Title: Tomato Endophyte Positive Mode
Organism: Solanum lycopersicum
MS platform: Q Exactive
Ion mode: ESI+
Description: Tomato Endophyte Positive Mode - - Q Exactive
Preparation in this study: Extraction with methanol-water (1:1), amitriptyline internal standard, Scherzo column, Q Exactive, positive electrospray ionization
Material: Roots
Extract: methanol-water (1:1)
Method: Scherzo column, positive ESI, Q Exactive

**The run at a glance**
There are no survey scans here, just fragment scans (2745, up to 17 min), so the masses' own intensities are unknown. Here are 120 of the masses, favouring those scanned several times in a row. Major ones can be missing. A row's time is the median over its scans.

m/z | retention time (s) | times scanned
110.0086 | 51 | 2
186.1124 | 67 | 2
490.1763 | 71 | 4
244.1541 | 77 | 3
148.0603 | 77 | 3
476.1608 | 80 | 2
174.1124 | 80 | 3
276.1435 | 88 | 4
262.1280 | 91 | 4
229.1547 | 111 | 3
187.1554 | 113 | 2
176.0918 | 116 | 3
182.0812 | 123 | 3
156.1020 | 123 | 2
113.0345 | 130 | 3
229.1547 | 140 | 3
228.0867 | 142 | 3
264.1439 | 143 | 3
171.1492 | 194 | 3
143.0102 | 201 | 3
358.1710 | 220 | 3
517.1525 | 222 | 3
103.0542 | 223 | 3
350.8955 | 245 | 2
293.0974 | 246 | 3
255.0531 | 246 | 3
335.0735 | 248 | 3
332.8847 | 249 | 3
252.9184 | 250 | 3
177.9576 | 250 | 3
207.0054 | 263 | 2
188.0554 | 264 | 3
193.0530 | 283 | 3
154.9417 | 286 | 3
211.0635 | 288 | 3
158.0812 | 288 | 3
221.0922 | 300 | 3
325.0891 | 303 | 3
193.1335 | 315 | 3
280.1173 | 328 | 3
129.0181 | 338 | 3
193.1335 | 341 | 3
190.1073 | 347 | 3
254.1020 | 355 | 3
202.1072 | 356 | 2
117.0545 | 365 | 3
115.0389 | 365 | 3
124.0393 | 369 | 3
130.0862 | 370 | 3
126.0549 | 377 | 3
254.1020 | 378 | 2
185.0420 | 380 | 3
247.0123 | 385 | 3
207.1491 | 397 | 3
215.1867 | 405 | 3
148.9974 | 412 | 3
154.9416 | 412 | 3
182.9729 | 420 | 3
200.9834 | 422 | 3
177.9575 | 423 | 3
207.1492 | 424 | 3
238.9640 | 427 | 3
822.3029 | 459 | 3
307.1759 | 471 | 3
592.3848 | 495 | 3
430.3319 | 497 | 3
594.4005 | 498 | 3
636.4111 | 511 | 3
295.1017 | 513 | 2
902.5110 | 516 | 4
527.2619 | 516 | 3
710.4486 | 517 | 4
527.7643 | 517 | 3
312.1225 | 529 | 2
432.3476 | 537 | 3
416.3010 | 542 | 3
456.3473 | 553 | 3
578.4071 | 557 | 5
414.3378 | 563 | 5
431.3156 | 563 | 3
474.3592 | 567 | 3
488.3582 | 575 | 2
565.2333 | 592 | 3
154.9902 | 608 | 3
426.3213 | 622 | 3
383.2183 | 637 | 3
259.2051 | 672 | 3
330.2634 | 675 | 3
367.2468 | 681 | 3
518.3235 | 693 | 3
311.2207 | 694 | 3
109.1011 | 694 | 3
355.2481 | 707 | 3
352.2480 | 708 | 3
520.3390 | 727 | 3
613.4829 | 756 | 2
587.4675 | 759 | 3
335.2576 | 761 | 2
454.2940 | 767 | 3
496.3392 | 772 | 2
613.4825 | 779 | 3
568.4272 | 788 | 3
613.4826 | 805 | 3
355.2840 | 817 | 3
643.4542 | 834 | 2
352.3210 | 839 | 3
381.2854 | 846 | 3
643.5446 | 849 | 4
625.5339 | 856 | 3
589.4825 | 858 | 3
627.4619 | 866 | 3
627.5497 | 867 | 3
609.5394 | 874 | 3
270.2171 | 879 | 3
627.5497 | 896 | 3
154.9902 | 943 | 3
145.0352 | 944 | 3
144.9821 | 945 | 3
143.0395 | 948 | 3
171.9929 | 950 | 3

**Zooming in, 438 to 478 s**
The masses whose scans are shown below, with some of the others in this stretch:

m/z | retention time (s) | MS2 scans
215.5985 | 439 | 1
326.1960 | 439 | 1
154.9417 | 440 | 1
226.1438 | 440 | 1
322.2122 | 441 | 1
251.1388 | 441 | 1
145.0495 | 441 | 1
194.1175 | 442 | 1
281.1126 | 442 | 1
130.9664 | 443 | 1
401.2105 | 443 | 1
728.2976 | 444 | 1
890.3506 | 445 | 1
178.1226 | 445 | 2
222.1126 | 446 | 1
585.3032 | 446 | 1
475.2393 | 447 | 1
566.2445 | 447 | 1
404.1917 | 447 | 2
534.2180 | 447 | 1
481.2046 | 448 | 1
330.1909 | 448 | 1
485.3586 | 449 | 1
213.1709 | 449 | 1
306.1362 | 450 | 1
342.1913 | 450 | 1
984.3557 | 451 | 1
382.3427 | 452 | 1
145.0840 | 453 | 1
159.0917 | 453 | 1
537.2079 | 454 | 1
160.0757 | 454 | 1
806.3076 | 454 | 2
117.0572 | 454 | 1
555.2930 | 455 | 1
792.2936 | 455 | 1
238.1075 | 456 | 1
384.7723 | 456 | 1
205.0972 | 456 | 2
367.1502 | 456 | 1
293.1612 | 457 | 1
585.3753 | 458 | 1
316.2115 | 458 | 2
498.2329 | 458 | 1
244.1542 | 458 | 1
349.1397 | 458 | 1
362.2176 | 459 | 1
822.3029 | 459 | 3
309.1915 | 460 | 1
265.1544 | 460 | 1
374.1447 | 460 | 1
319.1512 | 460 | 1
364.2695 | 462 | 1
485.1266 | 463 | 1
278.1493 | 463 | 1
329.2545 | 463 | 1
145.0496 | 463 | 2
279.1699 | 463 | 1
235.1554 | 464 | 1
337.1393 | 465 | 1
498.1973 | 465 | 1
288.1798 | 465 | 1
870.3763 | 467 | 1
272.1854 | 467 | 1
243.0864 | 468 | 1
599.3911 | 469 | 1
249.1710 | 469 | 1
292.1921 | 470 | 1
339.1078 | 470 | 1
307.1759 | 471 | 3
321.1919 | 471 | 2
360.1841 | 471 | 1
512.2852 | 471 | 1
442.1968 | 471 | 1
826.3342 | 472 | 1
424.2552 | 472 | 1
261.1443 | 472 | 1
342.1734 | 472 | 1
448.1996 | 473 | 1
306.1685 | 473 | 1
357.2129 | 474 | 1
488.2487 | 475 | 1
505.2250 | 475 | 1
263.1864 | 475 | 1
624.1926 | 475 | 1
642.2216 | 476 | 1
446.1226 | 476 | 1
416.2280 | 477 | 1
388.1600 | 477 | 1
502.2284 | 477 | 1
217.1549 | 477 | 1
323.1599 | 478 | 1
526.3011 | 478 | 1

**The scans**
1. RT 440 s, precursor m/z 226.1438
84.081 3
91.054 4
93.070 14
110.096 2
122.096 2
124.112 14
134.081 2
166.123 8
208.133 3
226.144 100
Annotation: The ion is C12H20NO3+.

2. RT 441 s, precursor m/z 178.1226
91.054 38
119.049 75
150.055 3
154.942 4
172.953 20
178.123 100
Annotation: The ion is C11H16NO+.

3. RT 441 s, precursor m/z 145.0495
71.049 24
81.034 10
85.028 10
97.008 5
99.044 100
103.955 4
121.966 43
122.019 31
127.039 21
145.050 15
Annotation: The ion is C6H9O4+.

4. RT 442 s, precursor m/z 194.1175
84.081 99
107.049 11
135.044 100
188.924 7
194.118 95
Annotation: Fragments: 135.044 C8H7O2+, 107.049 C7H7O+, 84.081 C5H10N+. Tentatively isoproterenol, CC(C)NCC(O)c1ccc(O)c(O)c1 (C11H17NO3, [M+H-H2O]+).
Structure candidates for C11H17NO3 [M+H-H2O]+, most likely first: isoproterenol, CC(C)NCC(O)c1ccc(O)c(O)c1 (0.54) | not listed (0.46)

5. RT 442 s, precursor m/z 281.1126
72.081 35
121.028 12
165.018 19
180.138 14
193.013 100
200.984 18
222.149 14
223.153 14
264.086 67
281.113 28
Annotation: Assigned ions: 264.086 C13H14NO5+, 193.013 C9H5O5+, 165.018 C8H5O4+, 72.081 C4H10N+. Likely formula C13H16N2O5 ([M+H]+, ion C13H17N2O5+). Likely class: Benzene and substituted derivatives.
Structure candidates for C13H16N2O5 [M+H]+, most likely first: NCCCCNC(=O)c1cc(C(=O)O)cc(C(=O)O)c1 (in silico) (0.15) | NCCCCNC(=O)c1c(O)cc(=O)c(O)cc1C=O (in silico) (0.03) | not listed (0.82)

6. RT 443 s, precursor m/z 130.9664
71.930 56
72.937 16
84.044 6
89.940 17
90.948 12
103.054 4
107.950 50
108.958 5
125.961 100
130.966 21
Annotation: Likely inorganic or metal-containing ion.

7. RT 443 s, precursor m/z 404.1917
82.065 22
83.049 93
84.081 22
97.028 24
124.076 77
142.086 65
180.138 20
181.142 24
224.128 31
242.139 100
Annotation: Formula only (level 4): ion C18H30NO9+; adduct uncertain.

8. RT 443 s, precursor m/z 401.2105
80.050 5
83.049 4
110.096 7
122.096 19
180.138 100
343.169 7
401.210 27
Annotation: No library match. Candidate ion formulas, none certain: C19H33N2O5S+, score 0.53. Top candidate: [M+H]+ of C19H32N2O5S. Assuming C19H33N2O5S+: fragments: 180.138 C11H18NO+, 122.096 C8H12N+.

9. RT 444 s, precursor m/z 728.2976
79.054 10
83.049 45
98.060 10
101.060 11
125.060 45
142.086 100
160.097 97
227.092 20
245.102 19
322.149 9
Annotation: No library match. Candidate ion formulas, none certain: C30H50NO19+, score 0.90. Fragments with one fitting formula: 160.097 C7H14NO3+, 142.086 C7H12NO2+, 101.060 C5H9O2+, 83.049 C5H7O+, 79.054 C6H7+.

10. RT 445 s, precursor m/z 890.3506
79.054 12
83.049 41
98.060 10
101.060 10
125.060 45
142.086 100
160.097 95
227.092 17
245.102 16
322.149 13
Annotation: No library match. Formula: undetermined. Fragments with one fitting formula: 160.097 C7H14NO3+, 142.086 C7H12NO2+, 101.060 C5H9O2+, 83.049 C5H7O+, 79.054 C6H7+.

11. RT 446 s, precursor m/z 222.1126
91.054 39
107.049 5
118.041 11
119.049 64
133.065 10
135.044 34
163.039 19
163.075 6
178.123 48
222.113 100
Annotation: Fragments: 178.123 C11H16NO+, 119.049 C8H7O+. The ion is C12H16NO3+.

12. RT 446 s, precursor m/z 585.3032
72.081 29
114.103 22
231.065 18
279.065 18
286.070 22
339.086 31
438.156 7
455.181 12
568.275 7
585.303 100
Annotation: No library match. Candidate ion formulas, none certain: C29H41N6O7+, score 0.30. Mass differences fit NH3 to 568.275. Fragments with one fitting formula: 114.103 C5H12N3+, 72.081 C4H10N+.

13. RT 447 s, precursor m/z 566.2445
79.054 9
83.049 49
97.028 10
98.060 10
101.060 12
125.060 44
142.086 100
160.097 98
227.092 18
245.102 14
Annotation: The ion is C24H40NO14+.

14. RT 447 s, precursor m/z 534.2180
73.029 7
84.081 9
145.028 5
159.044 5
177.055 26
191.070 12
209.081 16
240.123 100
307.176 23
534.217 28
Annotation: Assigned product ions: 307.176 C14H27O7+, 240.123 C12H18NO4+, 177.055 C10H9O3+. The ion is best explained as C23H36NO13+.

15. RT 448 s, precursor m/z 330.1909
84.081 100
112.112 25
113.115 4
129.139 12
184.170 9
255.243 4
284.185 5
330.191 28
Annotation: The ion is C16H28NO6+.

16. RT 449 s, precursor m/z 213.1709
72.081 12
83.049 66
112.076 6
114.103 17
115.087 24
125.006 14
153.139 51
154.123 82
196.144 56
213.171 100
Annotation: Fragment formulas: 196.144 C10H18N3O+, 154.123 C9H16NO+, 83.049 C5H7O+. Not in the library, but it fragments like a known compound (CCCCCCC(=O)NCCCCN=C(N)N) offset by -30.0470 = -C2H6. That gives C10H20N4O ([M+H]+). The formula is firmer than the structure.

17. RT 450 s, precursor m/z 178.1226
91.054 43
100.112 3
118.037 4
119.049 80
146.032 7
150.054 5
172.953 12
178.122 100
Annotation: Assigned product ions: 119.049 C8H7O+, 91.054 C7H7+. The ion is C11H16NO+.

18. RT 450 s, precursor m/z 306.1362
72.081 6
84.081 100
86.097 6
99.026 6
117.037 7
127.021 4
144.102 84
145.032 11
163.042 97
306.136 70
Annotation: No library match. Candidate ion formulas, none certain: C13H24NO5S+, score 0.81. Top candidate: [M+H]+ of C13H23NO5S. Fragments with one fitting formula: 86.097 C5H12N+, 84.081 C5H10N+, 72.081 C4H10N+.

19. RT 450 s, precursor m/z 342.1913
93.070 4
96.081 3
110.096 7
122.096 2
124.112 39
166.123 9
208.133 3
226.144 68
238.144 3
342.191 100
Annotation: Level 4: C17H28NO6+.

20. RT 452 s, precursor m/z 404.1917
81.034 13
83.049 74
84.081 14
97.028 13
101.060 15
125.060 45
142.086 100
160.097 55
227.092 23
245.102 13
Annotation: Precursor ion composition C18H30NO9+; no structure assigned.

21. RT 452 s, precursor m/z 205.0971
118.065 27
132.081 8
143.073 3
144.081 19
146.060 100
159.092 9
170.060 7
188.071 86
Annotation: The precursor loses H3N (ammonia) to 188.071, CH2O2 (formic acid (or H2O + CO)) to 159.092. Diagnostic: 159.092 tryptophan immonium. [M+H]+ of Tryptophan (C11H12N2O2); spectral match. NC(Cc1c[nH]c2ccccc12)C(=O)O The spectrum does not separate it from O=C(O)CNCc1c[nH]c2ccccc12.

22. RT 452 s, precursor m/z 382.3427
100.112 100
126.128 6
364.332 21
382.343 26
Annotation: Likely formula C22H43N3O2 ([M+H]+, ion C22H44N3O2+).

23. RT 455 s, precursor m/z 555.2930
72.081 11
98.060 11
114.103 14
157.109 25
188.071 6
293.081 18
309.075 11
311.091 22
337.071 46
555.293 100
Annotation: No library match. Formula: undetermined. Fragments with one fitting formula: 98.060 C5H8NO+, 72.081 C4H10N+.

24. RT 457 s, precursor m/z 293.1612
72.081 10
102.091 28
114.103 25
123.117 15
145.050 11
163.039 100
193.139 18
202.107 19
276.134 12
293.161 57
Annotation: Likely formula C14H20N4O3 ([M+H]+, ion C14H21N4O3+).
Structure candidates for C14H20N4O3 [M+H]+, most likely first: Caffeoylagmatine, NC(N)=NCCCCNC(=O)C=Cc1ccc(O)c(O)c1 (0.53) | NCCCCN=C(N)NC(=O)C=Cc1ccc(O)c(O)c1 (0.04) | not listed (0.43)

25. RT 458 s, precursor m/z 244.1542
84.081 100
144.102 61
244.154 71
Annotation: The ion is C12H22NO4+.

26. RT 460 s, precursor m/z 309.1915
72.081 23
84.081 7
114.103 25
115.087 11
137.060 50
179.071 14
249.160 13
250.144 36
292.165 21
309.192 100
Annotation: Assigned product ions: 250.144 C14H20NO3+, 137.060 C8H9O2+, 114.103 C5H12N3+. Likely formula C15H24N4O3 ([M+H]+, ion C15H25N4O3+).
Structure candidates for C15H24N4O3 [M+H]+, most likely first: COc1cc(CCC(=O)NCCCCNC(=N)N)ccc1O (in silico) (0.13) | COc1ccc(CCC(=O)NCCCCNC(=N)N)cc1O (in silico) (0.07) | not listed (0.80)

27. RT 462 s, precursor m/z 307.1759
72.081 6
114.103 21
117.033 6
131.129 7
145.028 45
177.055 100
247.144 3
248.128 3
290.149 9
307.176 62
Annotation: Feruloyl agmatine, C15H22N4O3, [M+H]+, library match (level 2). SMILES COc1cc(C=CC(=O)NCCCCN=C(N)N)ccc1O

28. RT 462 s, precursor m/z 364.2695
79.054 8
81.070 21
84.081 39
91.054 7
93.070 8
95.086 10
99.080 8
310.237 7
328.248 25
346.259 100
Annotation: Assigned product ions: 346.259 C18H36NO5+, 328.248 C18H34NO4+, 84.081 C5H10N+, 81.070 C6H9+. Likely formula C18H37NO6 ([M+H]+, ion C18H38NO6+).

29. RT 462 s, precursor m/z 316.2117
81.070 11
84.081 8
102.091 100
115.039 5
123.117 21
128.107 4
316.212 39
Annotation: Likely formula C16H29NO5 ([M+H]+, ion C16H30NO5+).
Structure candidates for C16H29NO5 [M+H]+, most likely first: COC(=O)CCC(=O)OCCN1C(C)(C)CC(O)CC1(C)C (0.11) | CC1(C)CC(OC(=O)CCCC(=O)O)CC(C)(C)N1CCO (in silico) (0.03) | COC(=O)CCC(=O)OC1CC(C)(C)N(CCO)C(C)(C)C1 (in silico) (0.03) | not listed (0.83)

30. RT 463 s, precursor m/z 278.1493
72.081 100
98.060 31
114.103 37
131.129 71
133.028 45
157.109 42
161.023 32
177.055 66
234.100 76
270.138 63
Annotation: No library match. Formula: undetermined. Fragments with one fitting formula: 131.129 C5H15N4+, 98.060 C5H8NO+, 72.081 C4H10N+.

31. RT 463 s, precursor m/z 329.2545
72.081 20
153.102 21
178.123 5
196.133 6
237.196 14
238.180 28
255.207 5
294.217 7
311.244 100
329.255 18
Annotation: Best ion formula, uncertain: C16H33N4O3+.

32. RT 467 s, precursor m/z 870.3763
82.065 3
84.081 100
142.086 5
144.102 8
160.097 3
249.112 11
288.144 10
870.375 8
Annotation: Best ion formula, uncertain: C34H64NO24+. This ion alone may not settle the call.

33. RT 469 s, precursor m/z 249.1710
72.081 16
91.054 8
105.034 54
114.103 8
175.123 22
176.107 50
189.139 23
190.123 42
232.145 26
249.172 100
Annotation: Fragment formulas: 232.145 C13H18N3O+, 190.123 C12H16NO+, 189.139 C12H17N2+, 176.107 C11H14NO+, 175.123 C11H15N2+, 105.034 C7H5O+. Likely formula C13H20N4O ([M+H]+, ion C13H21N4O+).

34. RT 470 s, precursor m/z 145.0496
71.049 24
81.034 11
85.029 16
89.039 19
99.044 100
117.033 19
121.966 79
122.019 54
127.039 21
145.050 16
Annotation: The ion is C6H9O4+.

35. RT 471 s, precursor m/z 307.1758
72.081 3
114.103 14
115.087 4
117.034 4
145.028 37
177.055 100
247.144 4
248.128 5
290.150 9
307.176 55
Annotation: Diagnostic: 177.055 feruloyl acylium. [M+H]+ of Feruloyl agmatine (C15H22N4O3); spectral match. COc1cc(C=CC(=O)NCCCCN=C(N)N)ccc1O

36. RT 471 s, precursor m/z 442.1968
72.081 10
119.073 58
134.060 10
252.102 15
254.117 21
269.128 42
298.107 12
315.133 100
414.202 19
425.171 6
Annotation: Likely formula C23H27N3O6 ([M+H]+, ion C23H28N3O6+).
Structure candidates for C23H27N3O6 [M+H]+, most likely first: CC(C)C1NC(=O)C(N)Cc2ccc(O)c(c2)Oc2ccc(cc2)CC(C(=O)O)NC1=O (in silico) (0.17) | not listed (0.83)

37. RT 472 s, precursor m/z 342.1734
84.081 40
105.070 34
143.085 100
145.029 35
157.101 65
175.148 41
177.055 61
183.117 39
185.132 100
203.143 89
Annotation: Best ion formula, uncertain: C17H28NO4S+.

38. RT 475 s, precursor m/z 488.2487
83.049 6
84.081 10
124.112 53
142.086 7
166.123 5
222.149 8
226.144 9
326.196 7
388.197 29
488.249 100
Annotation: Assigned ions: 388.197 C18H30NO8+, 124.112 C8H14N+. The ion is C23H38NO10+.

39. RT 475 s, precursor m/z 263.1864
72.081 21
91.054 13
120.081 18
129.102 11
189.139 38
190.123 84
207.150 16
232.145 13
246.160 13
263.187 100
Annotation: Likely formula C14H22N4O ([M+H]+, ion C14H23N4O+).

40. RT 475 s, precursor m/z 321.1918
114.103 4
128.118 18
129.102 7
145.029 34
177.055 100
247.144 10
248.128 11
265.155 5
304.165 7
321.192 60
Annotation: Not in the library, but it fragments like Feruloyl agmatine (COc1cc(C=CC(=O)NCCCCN=C(N)N)ccc1O) offset by +14.0157 = +CH2. That gives C16H24N4O3 ([M+H]+). Treat the relationship as a lead only.

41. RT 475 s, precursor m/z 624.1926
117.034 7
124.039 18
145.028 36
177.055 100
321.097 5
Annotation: The ion is C28H34NO15+.

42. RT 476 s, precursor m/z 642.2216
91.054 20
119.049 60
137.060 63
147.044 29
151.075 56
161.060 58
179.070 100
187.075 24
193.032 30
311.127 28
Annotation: The ion is C29H40NO13S+.

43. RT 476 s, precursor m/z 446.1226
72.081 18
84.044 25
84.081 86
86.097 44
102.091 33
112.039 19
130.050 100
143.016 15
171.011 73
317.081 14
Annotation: Peaks explained: 171.011 C7H7O3S+, 130.050 C5H8NO3+, 84.081 C5H10N+. Likely formula C17H23N3O9S ([M+H]+, ion C17H24N3O9S+). Likely class: Carboxylic acids and derivatives.

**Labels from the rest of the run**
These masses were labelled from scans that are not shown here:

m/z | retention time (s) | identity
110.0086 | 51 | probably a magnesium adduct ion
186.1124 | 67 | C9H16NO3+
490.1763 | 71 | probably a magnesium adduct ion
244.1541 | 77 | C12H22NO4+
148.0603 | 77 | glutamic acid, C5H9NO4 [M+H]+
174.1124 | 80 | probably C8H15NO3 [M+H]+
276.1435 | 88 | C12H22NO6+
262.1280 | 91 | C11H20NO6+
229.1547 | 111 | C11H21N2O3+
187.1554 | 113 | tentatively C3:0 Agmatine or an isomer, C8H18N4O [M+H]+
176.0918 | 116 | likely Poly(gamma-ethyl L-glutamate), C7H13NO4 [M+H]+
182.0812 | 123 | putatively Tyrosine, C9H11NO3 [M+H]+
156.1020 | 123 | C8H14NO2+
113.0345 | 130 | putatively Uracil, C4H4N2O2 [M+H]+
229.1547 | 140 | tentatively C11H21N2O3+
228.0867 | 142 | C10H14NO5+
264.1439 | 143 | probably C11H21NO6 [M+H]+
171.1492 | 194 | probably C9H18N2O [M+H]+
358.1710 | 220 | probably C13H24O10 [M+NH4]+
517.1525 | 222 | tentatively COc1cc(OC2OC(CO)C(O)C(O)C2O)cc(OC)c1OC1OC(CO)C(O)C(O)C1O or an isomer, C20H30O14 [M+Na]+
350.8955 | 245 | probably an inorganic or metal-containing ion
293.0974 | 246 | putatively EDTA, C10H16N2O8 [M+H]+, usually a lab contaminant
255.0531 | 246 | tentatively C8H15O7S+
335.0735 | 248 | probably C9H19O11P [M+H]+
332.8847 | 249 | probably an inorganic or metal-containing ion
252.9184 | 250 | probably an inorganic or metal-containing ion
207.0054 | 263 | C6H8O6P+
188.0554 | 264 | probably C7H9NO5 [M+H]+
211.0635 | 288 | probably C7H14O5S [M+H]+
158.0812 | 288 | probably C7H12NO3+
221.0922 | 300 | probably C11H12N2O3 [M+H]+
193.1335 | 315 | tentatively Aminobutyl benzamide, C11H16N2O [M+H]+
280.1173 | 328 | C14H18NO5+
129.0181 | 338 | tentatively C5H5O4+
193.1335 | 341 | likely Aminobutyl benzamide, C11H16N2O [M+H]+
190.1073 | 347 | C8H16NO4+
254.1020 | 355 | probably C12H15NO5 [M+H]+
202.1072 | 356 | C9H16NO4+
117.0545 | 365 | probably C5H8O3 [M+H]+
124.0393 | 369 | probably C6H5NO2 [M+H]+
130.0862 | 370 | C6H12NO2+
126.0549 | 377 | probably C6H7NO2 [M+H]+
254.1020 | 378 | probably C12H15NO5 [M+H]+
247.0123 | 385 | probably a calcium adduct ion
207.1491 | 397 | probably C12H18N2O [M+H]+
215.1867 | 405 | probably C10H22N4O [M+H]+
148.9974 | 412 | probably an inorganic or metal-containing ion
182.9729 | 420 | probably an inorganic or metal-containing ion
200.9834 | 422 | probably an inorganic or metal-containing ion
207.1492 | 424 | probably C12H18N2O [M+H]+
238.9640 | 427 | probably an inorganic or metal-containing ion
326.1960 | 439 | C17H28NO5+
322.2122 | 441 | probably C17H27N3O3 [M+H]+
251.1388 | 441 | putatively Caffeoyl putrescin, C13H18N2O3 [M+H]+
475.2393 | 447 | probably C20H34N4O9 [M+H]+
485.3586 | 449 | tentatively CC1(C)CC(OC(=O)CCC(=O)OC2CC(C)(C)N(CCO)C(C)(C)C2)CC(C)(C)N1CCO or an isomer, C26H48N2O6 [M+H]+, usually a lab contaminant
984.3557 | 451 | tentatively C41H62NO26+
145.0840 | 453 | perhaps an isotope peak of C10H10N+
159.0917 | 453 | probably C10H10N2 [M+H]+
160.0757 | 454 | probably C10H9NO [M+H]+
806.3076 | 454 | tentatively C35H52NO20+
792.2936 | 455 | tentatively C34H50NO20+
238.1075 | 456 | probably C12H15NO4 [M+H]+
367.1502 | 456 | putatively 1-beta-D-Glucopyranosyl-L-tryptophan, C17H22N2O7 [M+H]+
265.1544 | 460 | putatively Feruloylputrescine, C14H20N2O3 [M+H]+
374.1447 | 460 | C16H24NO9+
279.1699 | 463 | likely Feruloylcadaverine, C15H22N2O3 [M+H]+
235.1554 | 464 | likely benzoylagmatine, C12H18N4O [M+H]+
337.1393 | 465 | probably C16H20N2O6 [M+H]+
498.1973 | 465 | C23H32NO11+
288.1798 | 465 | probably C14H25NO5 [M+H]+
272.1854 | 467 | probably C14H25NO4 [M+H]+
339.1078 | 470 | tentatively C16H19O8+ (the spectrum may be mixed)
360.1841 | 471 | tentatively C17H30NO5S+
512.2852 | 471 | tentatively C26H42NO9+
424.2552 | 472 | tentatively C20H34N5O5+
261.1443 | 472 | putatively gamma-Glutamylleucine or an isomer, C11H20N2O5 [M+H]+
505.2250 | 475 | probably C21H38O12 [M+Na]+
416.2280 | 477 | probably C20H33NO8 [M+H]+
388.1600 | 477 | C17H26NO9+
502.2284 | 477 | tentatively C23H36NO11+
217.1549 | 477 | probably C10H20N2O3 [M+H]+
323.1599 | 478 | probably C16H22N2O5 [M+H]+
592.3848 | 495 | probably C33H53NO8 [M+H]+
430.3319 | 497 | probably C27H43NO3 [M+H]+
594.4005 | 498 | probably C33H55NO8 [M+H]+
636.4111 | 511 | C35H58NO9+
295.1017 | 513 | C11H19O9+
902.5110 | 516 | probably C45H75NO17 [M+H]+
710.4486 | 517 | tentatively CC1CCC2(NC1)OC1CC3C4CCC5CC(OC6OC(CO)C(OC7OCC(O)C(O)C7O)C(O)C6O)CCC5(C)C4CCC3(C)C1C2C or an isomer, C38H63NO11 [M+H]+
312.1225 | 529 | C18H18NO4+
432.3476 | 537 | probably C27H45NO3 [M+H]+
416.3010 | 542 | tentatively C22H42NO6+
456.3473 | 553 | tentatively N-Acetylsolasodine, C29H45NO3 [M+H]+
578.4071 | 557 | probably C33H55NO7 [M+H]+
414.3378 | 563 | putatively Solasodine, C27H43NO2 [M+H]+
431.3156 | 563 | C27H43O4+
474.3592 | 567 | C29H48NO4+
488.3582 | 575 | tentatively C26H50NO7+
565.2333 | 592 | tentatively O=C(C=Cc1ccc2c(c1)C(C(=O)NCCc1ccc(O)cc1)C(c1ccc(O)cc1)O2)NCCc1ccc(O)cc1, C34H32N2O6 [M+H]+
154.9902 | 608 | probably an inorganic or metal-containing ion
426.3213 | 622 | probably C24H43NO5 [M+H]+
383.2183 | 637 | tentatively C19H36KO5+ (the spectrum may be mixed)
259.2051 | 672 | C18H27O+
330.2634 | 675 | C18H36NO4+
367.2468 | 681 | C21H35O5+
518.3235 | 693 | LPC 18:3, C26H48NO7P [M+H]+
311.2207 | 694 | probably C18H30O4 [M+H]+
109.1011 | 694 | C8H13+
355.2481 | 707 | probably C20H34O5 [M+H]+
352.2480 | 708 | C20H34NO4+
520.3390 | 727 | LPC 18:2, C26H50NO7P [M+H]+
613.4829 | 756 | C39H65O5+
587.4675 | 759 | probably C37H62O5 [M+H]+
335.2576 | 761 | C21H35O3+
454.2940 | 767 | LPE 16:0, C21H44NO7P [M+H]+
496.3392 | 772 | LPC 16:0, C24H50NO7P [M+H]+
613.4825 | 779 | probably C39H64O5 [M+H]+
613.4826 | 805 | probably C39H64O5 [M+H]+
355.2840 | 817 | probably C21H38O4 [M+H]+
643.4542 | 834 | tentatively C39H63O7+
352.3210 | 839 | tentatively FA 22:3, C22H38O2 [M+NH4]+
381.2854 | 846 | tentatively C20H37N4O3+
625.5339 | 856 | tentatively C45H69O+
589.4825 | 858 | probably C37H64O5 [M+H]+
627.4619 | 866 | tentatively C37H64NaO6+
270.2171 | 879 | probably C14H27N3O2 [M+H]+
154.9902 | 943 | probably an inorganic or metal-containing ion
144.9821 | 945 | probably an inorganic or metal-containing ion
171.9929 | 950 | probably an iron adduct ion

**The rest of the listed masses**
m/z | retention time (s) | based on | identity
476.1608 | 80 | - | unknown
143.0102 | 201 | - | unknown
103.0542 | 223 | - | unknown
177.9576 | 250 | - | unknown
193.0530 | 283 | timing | probably [M+H-H2O]+ of the molecule that gives 211.0635 (C7H14O5S)
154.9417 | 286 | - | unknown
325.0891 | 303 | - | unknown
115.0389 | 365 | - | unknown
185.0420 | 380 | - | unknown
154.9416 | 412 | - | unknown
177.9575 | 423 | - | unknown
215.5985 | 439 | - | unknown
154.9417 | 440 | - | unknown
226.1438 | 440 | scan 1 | C12H20NO3+
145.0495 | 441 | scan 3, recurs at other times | C6H9O4+ (perhaps background, or a peak's tail)
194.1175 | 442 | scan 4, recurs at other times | tentatively isoproterenol, C11H17NO3 [M+H-H2O]+ (perhaps background, or a peak's tail)
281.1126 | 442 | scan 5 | probably C13H16N2O5 [M+H]+
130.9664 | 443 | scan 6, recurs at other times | probably an inorganic or metal-containing ion (perhaps background, or a peak's tail)
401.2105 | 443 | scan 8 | unknown
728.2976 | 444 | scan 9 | unknown
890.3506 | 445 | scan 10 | unknown
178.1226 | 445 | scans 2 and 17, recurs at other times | C11H16NO+ (perhaps background, or a peak's tail)
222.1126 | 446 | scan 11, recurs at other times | C12H16NO3+ (perhaps background, or a peak's tail)
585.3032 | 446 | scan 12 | unknown
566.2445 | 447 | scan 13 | C24H40NO14+
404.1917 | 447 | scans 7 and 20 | C18H30NO9+
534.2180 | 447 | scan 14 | C23H36NO13+
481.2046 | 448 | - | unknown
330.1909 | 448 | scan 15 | C16H28NO6+
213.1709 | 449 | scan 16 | probably C10H20N4O [M+H]+
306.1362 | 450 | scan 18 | unknown
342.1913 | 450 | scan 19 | C17H28NO6+
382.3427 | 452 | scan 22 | probably C22H43N3O2 [M+H]+
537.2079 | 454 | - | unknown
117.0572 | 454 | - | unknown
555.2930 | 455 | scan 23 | unknown
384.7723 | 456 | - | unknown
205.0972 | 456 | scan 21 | putatively Tryptophan or an isomer, C11H12N2O2 [M+H]+
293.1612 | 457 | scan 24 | probably C14H20N4O3 [M+H]+
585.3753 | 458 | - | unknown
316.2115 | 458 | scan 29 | probably C16H29NO5 [M+H]+
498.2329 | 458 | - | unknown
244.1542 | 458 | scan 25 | C12H22NO4+
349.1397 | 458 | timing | probably [M+H-H2O]+ of the molecule that gives 367.1502 (putatively 1-beta-D-Glucopyranosyl-L-tryptophan)
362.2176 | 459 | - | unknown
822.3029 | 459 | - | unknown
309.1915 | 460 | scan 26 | probably C15H24N4O3 [M+H]+
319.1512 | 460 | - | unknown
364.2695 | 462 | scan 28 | probably C18H37NO6 [M+H]+
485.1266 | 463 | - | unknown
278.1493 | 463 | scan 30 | unknown
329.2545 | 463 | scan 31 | tentatively C16H33N4O3+
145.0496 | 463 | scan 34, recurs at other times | C6H9O4+ (perhaps background, or a peak's tail)
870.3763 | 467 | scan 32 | tentatively C34H64NO24+
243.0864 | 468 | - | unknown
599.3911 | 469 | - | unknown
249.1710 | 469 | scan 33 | probably C13H20N4O [M+H]+
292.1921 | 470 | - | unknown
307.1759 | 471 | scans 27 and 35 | putatively Feruloyl agmatine, C15H22N4O3 [M+H]+
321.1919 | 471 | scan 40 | probably C16H24N4O3 [M+H]+
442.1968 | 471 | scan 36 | probably C23H27N3O6 [M+H]+
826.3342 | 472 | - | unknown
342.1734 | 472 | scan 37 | tentatively C17H28NO4S+
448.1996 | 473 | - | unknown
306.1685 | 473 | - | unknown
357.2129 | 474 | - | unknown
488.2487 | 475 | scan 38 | C23H38NO10+
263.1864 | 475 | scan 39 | probably C14H22N4O [M+H]+
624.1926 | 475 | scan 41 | C28H34NO15+
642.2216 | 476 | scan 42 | C29H40NO13S+
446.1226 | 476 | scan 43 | probably C17H23N3O9S [M+H]+
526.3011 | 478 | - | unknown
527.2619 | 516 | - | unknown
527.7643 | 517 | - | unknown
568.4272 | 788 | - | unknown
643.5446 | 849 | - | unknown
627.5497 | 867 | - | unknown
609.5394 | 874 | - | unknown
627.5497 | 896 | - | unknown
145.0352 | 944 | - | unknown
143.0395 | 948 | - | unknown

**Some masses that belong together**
- At 288 s, 2 masses probably come from one molecule, C7H14O5S: 211.0635 [M+H]+ and 193.0530 [M+H-H2O]+.
- At 456 s, 2 masses probably come from one molecule, putatively 1-beta-D-Glucopyranosyl-L-tryptophan (C17H22N2O7): 367.1502 [M+H]+ and 349.1397 [M+H-H2O]+.